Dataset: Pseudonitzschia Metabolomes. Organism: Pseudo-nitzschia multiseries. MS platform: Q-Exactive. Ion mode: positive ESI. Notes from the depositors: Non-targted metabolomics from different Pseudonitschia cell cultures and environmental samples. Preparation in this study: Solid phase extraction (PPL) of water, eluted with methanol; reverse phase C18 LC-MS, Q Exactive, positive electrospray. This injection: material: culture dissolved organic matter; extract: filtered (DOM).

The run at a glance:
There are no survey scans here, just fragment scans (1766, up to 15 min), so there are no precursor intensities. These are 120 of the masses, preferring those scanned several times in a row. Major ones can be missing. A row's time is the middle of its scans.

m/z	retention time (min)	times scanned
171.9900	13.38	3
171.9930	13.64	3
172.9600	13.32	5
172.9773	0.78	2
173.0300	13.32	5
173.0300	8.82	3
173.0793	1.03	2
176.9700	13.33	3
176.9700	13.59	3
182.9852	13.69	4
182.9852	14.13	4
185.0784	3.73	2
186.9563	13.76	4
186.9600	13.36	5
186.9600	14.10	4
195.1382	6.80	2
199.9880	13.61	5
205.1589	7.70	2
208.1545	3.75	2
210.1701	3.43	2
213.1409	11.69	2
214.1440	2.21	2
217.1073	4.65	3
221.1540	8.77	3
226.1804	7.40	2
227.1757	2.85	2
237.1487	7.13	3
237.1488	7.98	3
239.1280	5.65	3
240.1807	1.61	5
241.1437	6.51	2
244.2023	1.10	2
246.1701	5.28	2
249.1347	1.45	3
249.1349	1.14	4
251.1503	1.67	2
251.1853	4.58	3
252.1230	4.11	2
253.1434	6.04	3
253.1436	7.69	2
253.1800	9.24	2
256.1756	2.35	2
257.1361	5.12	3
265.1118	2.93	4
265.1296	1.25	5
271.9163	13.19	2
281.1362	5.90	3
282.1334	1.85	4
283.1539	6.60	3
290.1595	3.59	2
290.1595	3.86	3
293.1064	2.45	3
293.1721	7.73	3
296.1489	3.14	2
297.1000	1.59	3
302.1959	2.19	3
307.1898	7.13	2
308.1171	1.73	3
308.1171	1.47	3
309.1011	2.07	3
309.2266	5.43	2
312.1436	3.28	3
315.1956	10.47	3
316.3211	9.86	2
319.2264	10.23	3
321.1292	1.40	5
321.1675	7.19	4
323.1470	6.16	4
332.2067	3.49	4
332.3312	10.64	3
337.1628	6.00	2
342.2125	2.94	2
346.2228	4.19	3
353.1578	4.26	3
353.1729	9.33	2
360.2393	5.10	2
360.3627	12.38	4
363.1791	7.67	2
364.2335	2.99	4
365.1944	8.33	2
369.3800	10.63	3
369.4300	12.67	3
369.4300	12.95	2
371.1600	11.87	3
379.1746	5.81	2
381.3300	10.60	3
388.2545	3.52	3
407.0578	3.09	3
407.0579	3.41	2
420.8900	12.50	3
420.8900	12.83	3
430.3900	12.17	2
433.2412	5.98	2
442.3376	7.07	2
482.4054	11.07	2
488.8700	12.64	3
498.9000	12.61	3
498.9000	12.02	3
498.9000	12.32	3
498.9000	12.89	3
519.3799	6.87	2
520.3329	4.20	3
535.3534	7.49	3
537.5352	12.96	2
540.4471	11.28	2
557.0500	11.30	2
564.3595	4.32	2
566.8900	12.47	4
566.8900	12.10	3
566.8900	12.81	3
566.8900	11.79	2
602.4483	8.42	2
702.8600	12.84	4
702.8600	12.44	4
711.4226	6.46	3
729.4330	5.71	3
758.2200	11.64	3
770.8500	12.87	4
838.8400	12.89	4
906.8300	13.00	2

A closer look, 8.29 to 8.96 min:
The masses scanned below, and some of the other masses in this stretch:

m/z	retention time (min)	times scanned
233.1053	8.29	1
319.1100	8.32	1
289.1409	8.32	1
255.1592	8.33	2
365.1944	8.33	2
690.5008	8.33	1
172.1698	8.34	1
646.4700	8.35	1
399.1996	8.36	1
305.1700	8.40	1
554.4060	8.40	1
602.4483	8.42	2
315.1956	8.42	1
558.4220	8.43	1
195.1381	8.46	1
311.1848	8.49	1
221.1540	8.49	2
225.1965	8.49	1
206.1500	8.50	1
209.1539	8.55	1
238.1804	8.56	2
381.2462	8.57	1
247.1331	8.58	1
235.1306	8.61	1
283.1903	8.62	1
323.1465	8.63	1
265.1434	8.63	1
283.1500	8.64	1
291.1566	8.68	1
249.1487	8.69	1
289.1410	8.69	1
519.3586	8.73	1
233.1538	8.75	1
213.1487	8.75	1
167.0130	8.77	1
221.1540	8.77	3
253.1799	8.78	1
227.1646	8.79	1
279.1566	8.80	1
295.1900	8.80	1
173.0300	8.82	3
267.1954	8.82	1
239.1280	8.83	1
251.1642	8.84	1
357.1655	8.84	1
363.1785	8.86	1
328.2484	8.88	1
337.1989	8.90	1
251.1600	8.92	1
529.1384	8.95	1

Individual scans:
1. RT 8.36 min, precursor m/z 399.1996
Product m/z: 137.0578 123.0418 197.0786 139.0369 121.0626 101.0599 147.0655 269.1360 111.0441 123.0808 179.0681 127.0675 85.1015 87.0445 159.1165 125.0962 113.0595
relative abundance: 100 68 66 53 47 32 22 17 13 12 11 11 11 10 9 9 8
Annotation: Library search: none. Tentative formulas, best first: C18H32NaO8+, score 0.59. If right, neutral C18H32O8, [M+Na]+. If C18H32NaO8+: assigned product ions: 269.1360 C12H22NaO5+, 197.0786 C8H14NaO4+, 179.0681 C8H12NaO3+, 159.1165 C12H15+, 147.0655 C6H11O4+, 139.0369 C5H8NaO3+, 137.0578 C6H10NaO2+, 125.0962 C8H13O+, 123.0808 C8H11O+, 123.0418 C5H8NaO2+, 121.0626 C6H10NaO+, 113.0595 C6H9O2+, 111.0441 C6H7O2+, 101.0599 C5H9O2+, 87.0445 C4H7O2+, 85.1015 C6H13+.

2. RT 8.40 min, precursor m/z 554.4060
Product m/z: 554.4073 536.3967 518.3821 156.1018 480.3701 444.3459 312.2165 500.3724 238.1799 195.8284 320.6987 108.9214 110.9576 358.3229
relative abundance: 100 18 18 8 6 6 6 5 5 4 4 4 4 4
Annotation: Ion formula C31H56NO7+; adduct and structure open. Estimated probability 0.91.
Annotated peaks:
m/z 156.1018 C8H14NO2+
m/z 238.1799 C14H24NO2+
m/z 312.2165 C17H30NO4+
m/z 358.3229 C25H42O+•
m/z 480.3701 C28H50NO5+
m/z 500.3724 C31H50NO4+
m/z 536.3967 C31H54NO6+
m/z 554.4073 precursor

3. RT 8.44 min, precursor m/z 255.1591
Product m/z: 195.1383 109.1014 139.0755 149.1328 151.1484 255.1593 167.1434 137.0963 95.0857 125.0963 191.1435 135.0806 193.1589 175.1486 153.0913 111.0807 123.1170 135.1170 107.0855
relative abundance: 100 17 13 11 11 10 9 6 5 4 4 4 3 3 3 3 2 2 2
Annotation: Ion formula C14H23O4+; adduct and structure open. Estimated probability 0.99.
Annotated peaks:
m/z 95.0857 C7H11+
m/z 109.1014 C8H13+
m/z 125.0963 C8H13O+
m/z 137.0963 C9H13O+
m/z 139.0755 C8H11O2+
m/z 149.1328 C11H17+
m/z 151.1484 C11H19+
m/z 167.1434 C11H19O+
m/z 191.1435 C13H19O+
m/z 195.1383 C12H19O2+
m/z 255.1593 precursor

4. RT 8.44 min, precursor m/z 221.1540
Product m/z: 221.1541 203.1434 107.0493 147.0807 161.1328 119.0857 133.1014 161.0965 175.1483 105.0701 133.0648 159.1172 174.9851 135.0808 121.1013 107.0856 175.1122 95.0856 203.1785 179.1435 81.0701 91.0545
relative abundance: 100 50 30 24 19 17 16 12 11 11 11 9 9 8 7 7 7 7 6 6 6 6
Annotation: Ion formula C14H21O2+; adduct and structure open. Estimated probability 1.00.
Annotated peaks:
m/z 81.0701 C6H9+
m/z 91.0545 C7H7+
m/z 95.0856 C7H11+
m/z 105.0701 C8H9+
m/z 107.0493 C7H7O+
m/z 107.0856 C8H11+
m/z 119.0857 C9H11+
m/z 121.1013 C9H13+
m/z 133.0648 C9H9O+
m/z 133.1014 C10H13+
m/z 135.0808 C9H11O+
m/z 147.0807 C10H11O+
m/z 159.1172 C12H15+
m/z 161.0965 C11H13O+
m/z 161.1328 C12H17+
m/z 175.1122 C12H15O+
m/z 175.1483 C13H19+
m/z 179.1435 C12H19O+
m/z 203.1434 C14H19O+
m/z 221.1541 precursor

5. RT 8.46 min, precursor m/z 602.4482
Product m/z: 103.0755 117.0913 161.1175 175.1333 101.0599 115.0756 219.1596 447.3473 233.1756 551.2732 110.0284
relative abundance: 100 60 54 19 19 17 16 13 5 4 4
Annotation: Likely formula C29H60O11 ([M+NH4]+, ion C29H64NO11+). Estimated probability 0.96. Likely class: Organooxygen compounds.
Structure candidates for C29H60O11 [M+NH4]+, most likely first:
CC(O)COC(C)COC(C)COC(C)COC(C)COC(C)COC(C)COC(C)COC(C)COCCO (in silico): 12%
CCOCC(O)COC(C)COC(C)COC(C)COC(C)COC(C)COC(C)COC(C)COC(C)CO: 5%
CC(CO)OCC(C)OCC(C)OCC(C)OCC(C)OCC(C)OCC(C)OCC(C)OCC(C)OCCO (in silico): 4%
something else: 79%
Annotated peaks:
m/z 101.0599 C5H9O2+
m/z 103.0755 C5H11O2+
m/z 115.0756 C6H11O2+
m/z 117.0913 C6H13O2+
m/z 161.1175 C8H17O3+
m/z 175.1333 C9H19O3+
m/z 219.1596 C11H23O4+
m/z 233.1756 C12H25O4+

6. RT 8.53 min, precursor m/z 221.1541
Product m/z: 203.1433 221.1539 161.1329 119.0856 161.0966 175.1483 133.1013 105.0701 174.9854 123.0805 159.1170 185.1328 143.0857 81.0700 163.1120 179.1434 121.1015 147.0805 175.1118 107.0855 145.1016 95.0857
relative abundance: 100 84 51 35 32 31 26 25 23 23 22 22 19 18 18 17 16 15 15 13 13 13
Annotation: Ion formula C14H21O2+; adduct and structure open. Estimated probability 0.99.
Annotated peaks:
m/z 81.0700 C6H9+
m/z 95.0857 C7H11+
m/z 105.0701 C8H9+
m/z 107.0855 C8H11+
m/z 119.0856 C9H11+
m/z 121.1015 C9H13+
m/z 123.0805 C8H11O+
m/z 133.1013 C10H13+
m/z 143.0857 C11H11+
m/z 145.1016 C11H13+
m/z 147.0805 C10H11O+
m/z 159.1170 C12H15+
m/z 161.0966 C11H13O+
m/z 161.1329 C12H17+
m/z 163.1120 C11H15O+
m/z 175.1118 C12H15O+
m/z 175.1483 C13H19+
m/z 179.1434 C12H19O+
m/z 185.1328 C14H17+
m/z 203.1433 C14H19O+
m/z 221.1539 precursor

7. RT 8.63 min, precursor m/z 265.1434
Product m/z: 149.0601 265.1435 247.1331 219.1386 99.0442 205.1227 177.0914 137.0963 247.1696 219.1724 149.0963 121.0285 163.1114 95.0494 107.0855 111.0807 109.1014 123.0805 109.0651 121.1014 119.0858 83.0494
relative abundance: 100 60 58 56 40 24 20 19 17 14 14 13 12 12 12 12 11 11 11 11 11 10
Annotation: Ion formula C15H21O4+; adduct and structure open. Estimated probability 1.00. Likely class: Organooxygen compounds.
Annotated peaks:
m/z 83.0494 C5H7O+
m/z 95.0494 C6H7O+
m/z 99.0442 C5H7O2+
m/z 107.0855 C8H11+
m/z 109.0651 C7H9O+
m/z 109.1014 C8H13+
m/z 111.0807 C7H11O+
m/z 119.0858 C9H11+
m/z 121.0285 C7H5O2+
m/z 121.1014 C9H13+
m/z 123.0805 C8H11O+
m/z 137.0963 C9H13O+
m/z 149.0601 C9H9O2+
m/z 149.0963 C10H13O+
m/z 163.1114 C11H15O+
m/z 177.0914 C11H13O2+
m/z 205.1227 C13H17O2+
m/z 219.1386 C14H19O2+
m/z 247.1331 C15H19O3+
m/z 265.1435 precursor

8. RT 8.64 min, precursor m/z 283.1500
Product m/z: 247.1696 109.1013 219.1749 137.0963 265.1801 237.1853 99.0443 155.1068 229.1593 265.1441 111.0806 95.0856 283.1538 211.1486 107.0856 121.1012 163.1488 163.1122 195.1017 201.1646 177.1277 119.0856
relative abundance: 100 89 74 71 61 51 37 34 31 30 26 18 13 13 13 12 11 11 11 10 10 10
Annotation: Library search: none. No formula scored well. By mass alone: 163.1488 C12H19+, 155.1068 C9H15O2+, 121.1012 C9H13+, 119.0856 C9H11+, 111.0806 C7H11O+, 109.1013 C8H13+, 107.0856 C8H11+, 99.0443 C5H7O2+, 95.0856 C7H11+.

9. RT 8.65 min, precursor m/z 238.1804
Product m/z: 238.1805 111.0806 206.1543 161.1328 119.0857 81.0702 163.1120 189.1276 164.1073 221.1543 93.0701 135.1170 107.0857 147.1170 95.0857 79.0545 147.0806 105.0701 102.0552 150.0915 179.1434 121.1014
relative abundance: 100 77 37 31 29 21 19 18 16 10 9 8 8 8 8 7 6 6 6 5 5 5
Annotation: Ion formula C14H24NO2+; adduct and structure open. Estimated probability 0.95.
Annotated peaks:
m/z 79.0545 C6H7+
m/z 81.0702 C6H9+
m/z 93.0701 C7H9+
m/z 95.0857 C7H11+
m/z 102.0552 C4H8NO2+
m/z 105.0701 C8H9+
m/z 107.0857 C8H11+
m/z 111.0806 C7H11O+
m/z 119.0857 C9H11+
m/z 121.1014 C9H13+
m/z 135.1170 C10H15+
m/z 147.1170 C11H15+
m/z 150.0915 C9H12NO+
m/z 161.1328 C12H17+
m/z 163.1120 C11H15O+
m/z 164.1073 C10H14NO+
m/z 179.1434 C12H19O+
m/z 189.1276 C13H17O+
m/z 206.1543 C13H20NO+
m/z 221.1543 C14H21O2+
m/z 238.1805 precursor

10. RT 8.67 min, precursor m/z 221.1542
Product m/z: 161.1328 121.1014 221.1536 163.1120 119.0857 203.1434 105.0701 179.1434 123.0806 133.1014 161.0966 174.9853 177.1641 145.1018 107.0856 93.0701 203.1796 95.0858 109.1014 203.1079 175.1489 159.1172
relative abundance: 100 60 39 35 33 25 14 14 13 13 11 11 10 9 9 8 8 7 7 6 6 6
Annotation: Ion formula C14H21O2+; adduct and structure open. Estimated probability 1.00.
Annotated peaks:
m/z 93.0701 C7H9+
m/z 95.0858 C7H11+
m/z 105.0701 C8H9+
m/z 107.0856 C8H11+
m/z 109.1014 C8H13+
m/z 119.0857 C9H11+
m/z 121.1014 C9H13+
m/z 123.0806 C8H11O+
m/z 133.1014 C10H13+
m/z 145.1018 C11H13+
m/z 159.1172 C12H15+
m/z 161.0966 C11H13O+
m/z 161.1328 C12H17+
m/z 163.1120 C11H15O+
m/z 175.1489 C13H19+
m/z 177.1641 C13H21+
m/z 179.1434 C12H19O+
m/z 203.1434 C14H19O+
m/z 221.1536 precursor

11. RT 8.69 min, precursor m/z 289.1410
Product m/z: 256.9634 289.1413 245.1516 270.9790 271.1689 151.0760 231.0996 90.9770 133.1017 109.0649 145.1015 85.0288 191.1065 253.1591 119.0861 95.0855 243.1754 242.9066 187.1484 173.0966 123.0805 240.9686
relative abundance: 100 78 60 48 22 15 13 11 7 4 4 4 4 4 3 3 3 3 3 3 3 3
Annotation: Ion formula C15H22NaO4+; adduct and structure open. A better scan would help confirm this.

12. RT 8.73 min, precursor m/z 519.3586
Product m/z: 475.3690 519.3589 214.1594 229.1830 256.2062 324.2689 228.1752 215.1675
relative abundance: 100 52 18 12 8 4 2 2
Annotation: Likely formula C33H46N2O3 ([M+H]+, ion C33H47N2O3+). Estimated probability 0.73.
Annotated peaks:
m/z 214.1594 C15H20N+
m/z 229.1830 C16H23N+•
m/z 256.2062 C18H26N+
m/z 324.2689 C23H34N+
m/z 475.3690 C32H47N2O+
m/z 519.3589 precursor

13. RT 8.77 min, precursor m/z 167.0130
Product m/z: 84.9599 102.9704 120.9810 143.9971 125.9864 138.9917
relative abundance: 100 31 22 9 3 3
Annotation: Likely inorganic or metal-containing ion. Estimated probability 0.80.

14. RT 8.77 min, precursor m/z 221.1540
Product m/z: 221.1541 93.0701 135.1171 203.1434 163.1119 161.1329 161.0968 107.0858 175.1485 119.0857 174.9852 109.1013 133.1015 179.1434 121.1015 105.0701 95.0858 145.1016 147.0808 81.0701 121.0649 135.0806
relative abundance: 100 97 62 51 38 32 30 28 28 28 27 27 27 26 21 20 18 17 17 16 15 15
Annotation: Ion formula C14H21O2+; adduct and structure open. Estimated probability 1.00.
Annotated peaks:
m/z 81.0701 C6H9+
m/z 93.0701 C7H9+
m/z 95.0858 C7H11+
m/z 105.0701 C8H9+
m/z 107.0858 C8H11+
m/z 109.1013 C8H13+
m/z 119.0857 C9H11+
m/z 121.0649 C8H9O+
m/z 121.1015 C9H13+
m/z 133.1015 C10H13+
m/z 135.0806 C9H11O+
m/z 135.1171 C10H15+
m/z 145.1016 C11H13+
m/z 147.0808 C10H11O+
m/z 161.0968 C11H13O+
m/z 161.1329 C12H17+
m/z 163.1119 C11H15O+
m/z 175.1485 C13H19+
m/z 179.1434 C12H19O+
m/z 203.1434 C14H19O+
m/z 221.1541 precursor

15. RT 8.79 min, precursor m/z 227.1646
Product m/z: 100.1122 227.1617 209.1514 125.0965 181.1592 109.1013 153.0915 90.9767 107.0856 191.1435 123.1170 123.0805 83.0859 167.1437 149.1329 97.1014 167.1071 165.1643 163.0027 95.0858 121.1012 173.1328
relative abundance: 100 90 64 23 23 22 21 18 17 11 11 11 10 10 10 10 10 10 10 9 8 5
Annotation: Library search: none. No formula scored well. Losses from the precursor: 2 H2O to 191.1435, CH2O2 to 181.1592, C2H4O2 to 167.1437. By mass alone: 167.1437 C11H19O+, 167.1071 C10H15O2+, 165.1643 C12H21+, 153.0915 C9H13O2+, 149.1329 C11H17+, 125.0965 C8H13O+, 123.1170 C9H15+, 123.0805 C8H11O+, 121.1012 C9H13+, 109.1013 C8H13+, 107.0856 C8H11+, 97.1014 C7H13+, 95.0858 C7H11+, 83.0859 C6H11+.

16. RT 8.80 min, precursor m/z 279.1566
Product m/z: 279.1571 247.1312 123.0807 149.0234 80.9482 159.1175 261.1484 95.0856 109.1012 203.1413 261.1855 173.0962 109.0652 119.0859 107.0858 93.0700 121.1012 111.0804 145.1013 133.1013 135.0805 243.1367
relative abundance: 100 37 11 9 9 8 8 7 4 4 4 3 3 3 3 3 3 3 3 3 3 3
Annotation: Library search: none. Tentative formulas, best first: C14H24NaO4+, score 0.30. Losses from the precursor: CH4O to 247.1312. By mass alone: 123.0807 C8H11O+, 121.1012 C9H13+, 111.0804 C7H11O+, 109.1012 C8H13+, 109.0652 C7H9O+, 107.0858 C8H11+, 95.0856 C7H11+, 93.0700 C7H9+.

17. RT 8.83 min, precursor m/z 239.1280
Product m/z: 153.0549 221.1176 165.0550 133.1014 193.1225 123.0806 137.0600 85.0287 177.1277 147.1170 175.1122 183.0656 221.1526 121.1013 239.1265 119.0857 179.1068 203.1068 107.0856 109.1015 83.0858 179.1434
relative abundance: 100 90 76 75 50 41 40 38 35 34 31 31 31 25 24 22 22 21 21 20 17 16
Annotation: Ion formula C13H19O4+; adduct and structure open. Estimated probability 0.99.
Annotated peaks:
m/z 83.0858 C6H11+
m/z 85.0287 C4H5O2+
m/z 107.0856 C8H11+
m/z 109.1015 C8H13+
m/z 119.0857 C9H11+
m/z 121.1013 C9H13+
m/z 123.0806 C8H11O+
m/z 133.1014 C10H13+
m/z 137.0600 C8H9O2+
m/z 147.1170 C11H15+
m/z 153.0549 C8H9O3+
m/z 165.0550 C9H9O3+
m/z 175.1122 C12H15O+
m/z 177.1277 C12H17O+
m/z 179.1068 C11H15O2+
m/z 183.0656 C9H11O4+
m/z 193.1225 C12H17O2+
m/z 203.1068 C13H15O2+
m/z 221.1176 C13H17O3+
m/z 239.1265 precursor

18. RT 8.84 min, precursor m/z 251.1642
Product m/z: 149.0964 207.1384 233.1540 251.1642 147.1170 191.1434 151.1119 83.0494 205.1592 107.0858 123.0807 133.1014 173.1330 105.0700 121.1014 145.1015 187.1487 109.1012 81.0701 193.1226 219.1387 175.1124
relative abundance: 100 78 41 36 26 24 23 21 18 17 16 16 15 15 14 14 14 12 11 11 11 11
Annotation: Likely formula C15H22O3 ([M+H]+, ion C15H23O3+). Estimated probability 0.71.
Annotated peaks:
m/z 81.0701 C6H9+
m/z 83.0494 C5H7O+
m/z 105.0700 C8H9+
m/z 107.0858 C8H11+
m/z 109.1012 C8H13+
m/z 121.1014 C9H13+
m/z 123.0807 C8H11O+
m/z 133.1014 C10H13+
m/z 145.1015 C11H13+
m/z 147.1170 C11H15+
m/z 149.0964 C10H13O+
m/z 151.1119 C10H15O+
m/z 173.1330 C13H17+
m/z 175.1124 C12H15O+
m/z 187.1487 C14H19+
m/z 191.1434 C13H19O+
m/z 193.1226 C12H17O2+
m/z 205.1592 C14H21O+
m/z 207.1384 C13H19O2+
m/z 219.1387 C14H19O2+
m/z 233.1540 C15H21O2+
m/z 251.1642 precursor

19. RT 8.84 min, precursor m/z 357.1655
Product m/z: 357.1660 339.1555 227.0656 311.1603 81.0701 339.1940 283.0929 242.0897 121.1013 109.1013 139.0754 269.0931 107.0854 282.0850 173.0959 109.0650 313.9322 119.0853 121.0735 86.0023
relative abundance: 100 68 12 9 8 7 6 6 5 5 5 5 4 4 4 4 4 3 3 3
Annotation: Level 4: C16H24N2O7 | [M+H]+.
Annotated peaks:
m/z 81.0701 C6H9+
m/z 107.0854 C8H11+
m/z 109.0650 C7H9O+
m/z 109.1013 C8H13+
m/z 119.0853 C9H11+
m/z 121.1013 C9H13+
m/z 139.0754 C8H11O2+
m/z 173.0959 C12H13O+
m/z 227.0656 C9H11N2O5+
m/z 269.0931 C15H13N2O3+
m/z 283.0929 C12H15N2O6+
m/z 311.1603 C15H23N2O5+
m/z 339.1555 C16H23N2O6+
m/z 357.1660 precursor

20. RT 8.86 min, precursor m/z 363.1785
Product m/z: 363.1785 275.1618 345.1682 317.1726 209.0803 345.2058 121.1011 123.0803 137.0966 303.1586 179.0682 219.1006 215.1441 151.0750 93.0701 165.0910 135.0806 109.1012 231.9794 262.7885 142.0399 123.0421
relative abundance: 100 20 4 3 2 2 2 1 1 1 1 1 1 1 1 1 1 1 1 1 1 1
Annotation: Likely formula C18H28O6 ([M+Na]+, ion C18H28NaO6+). Estimated probability 0.79.
Annotated peaks:
m/z 93.0701 C7H9+
m/z 121.1011 C9H13+
m/z 123.0803 C8H11O+
m/z 135.0806 C9H11O+
m/z 137.0966 C9H13O+
m/z 151.0750 C9H11O2+
m/z 165.0910 C10H13O2+
m/z 179.0682 C8H12NaO3+
m/z 209.0803 C11H13O4+
m/z 215.1441 C15H19O+
m/z 275.1618 C15H24NaO3+
m/z 303.1586 C18H23O4+
m/z 317.1726 C17H26NaO4+
m/z 345.1682 C18H26NaO5+
m/z 363.1785 precursor

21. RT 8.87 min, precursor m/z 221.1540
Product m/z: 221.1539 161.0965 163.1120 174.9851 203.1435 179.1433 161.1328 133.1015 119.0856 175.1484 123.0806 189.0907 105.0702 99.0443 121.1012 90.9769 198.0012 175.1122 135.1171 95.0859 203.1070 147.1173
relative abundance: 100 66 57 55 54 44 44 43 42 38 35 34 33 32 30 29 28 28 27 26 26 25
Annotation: Ion formula C14H21O2+; adduct and structure open. Estimated probability 1.00.
Annotated peaks:
m/z 95.0859 C7H11+
m/z 99.0443 C5H7O2+
m/z 105.0702 C8H9+
m/z 119.0856 C9H11+
m/z 121.1012 C9H13+
m/z 123.0806 C8H11O+
m/z 133.1015 C10H13+
m/z 135.1171 C10H15+
m/z 147.1173 C11H15+
m/z 161.0965 C11H13O+
m/z 161.1328 C12H17+
m/z 163.1120 C11H15O+
m/z 175.1122 C12H15O+
m/z 175.1484 C13H19+
m/z 179.1433 C12H19O+
m/z 203.1435 C14H19O+
m/z 221.1539 precursor

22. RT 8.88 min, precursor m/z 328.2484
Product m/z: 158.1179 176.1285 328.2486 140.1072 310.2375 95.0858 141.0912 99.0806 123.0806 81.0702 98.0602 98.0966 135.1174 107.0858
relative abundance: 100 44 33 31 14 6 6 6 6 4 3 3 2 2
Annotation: [M+H]+ of C18H33NO4; probably CC(C)CC1NC(=O)CCCCCCCC(C)OC(=O)CC1O or a near isomer. Estimated probability 0.77.
Structure candidates for C18H33NO4 [M+H]+, most likely first:
CC(C)CC1NC(=O)CCCCCCCC(C)OC(=O)CC1O: 32%
something else: 68%
Annotated peaks:
m/z 81.0702 C6H9+
m/z 95.0858 C7H11+
m/z 99.0806 C6H11O+
m/z 123.0806 C8H11O+
m/z 140.1072 C8H14NO+
m/z 141.0912 C8H13O2+
m/z 158.1179 C8H16NO2+
m/z 176.1285 C8H18NO3+
m/z 310.2375 C18H32NO3+
m/z 328.2486 precursor

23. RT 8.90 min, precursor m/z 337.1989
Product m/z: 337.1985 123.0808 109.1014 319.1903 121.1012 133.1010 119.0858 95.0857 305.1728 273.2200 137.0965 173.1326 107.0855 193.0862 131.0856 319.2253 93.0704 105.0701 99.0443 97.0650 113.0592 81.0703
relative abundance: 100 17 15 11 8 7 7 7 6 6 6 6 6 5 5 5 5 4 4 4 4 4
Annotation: Ion formula probably C17H30NaO5+. Estimated probability 0.51.
Annotated peaks:
m/z 81.0703 C6H9+
m/z 93.0704 C7H9+
m/z 95.0857 C7H11+
m/z 97.0650 C6H9O+
m/z 99.0443 C5H7O2+
m/z 105.0701 C8H9+
m/z 107.0855 C8H11+
m/z 109.1014 C8H13+
m/z 113.0592 C6H9O2+
m/z 119.0858 C9H11+
m/z 121.1012 C9H13+
m/z 123.0808 C8H11O+
m/z 131.0856 C10H11+
m/z 133.1010 C10H13+
m/z 137.0965 C9H13O+
m/z 173.1326 C13H17+
m/z 305.1728 C16H26NaO4+
m/z 337.1985 precursor

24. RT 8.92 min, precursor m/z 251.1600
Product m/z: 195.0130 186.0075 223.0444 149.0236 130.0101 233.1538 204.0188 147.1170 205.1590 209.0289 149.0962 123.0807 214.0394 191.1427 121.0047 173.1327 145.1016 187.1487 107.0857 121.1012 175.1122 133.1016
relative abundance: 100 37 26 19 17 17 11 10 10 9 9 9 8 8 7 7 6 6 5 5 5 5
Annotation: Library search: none. No formula scored well. By mass alone: 145.1016 C11H13+.

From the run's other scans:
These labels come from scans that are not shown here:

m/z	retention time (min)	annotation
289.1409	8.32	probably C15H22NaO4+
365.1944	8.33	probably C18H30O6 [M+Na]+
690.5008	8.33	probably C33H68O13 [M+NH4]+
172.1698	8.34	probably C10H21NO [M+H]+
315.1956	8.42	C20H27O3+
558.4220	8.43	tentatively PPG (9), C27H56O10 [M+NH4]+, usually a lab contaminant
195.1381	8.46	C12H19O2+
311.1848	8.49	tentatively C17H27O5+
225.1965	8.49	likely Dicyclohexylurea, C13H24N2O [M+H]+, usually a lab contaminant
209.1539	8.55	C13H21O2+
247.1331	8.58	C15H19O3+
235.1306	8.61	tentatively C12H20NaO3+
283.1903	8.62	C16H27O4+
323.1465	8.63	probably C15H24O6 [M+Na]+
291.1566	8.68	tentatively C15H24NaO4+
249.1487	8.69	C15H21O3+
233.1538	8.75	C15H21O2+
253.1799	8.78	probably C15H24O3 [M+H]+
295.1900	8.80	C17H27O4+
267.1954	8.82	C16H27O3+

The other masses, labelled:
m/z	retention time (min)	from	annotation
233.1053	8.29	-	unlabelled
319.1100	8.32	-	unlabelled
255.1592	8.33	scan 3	C14H23O4+
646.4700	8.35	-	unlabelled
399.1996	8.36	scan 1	unlabelled
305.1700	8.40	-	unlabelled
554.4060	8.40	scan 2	C31H56NO7+
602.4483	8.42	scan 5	probably C29H60O11 [M+NH4]+
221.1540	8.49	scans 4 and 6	C14H21O2+
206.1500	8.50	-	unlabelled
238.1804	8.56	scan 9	C14H24NO2+
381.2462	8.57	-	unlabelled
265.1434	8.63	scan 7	C15H21O4+
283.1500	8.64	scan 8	unlabelled
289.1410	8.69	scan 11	probably C15H22NaO4+
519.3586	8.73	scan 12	probably C33H46N2O3 [M+H]+
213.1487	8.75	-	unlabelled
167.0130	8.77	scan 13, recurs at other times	probably an inorganic or metal-containing ion (perhaps background, or a peak's tail)
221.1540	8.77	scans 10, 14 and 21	C14H21O2+
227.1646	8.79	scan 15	unlabelled
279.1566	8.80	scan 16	unlabelled
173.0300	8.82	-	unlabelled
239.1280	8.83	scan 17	C13H19O4+
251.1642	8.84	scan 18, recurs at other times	probably C15H22O3 [M+H]+ (perhaps background, or a peak's tail)
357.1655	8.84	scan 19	probably C16H24N2O7 [M+H]+
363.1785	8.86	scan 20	probably C18H28O6 [M+Na]+
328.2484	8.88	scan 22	likely CC(C)CC1NC(=O)CCCCCCCC(C)OC(=O)CC1O or an isomer, C18H33NO4 [M+H]+
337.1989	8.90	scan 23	tentatively C17H30NaO5+
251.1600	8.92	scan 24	unlabelled
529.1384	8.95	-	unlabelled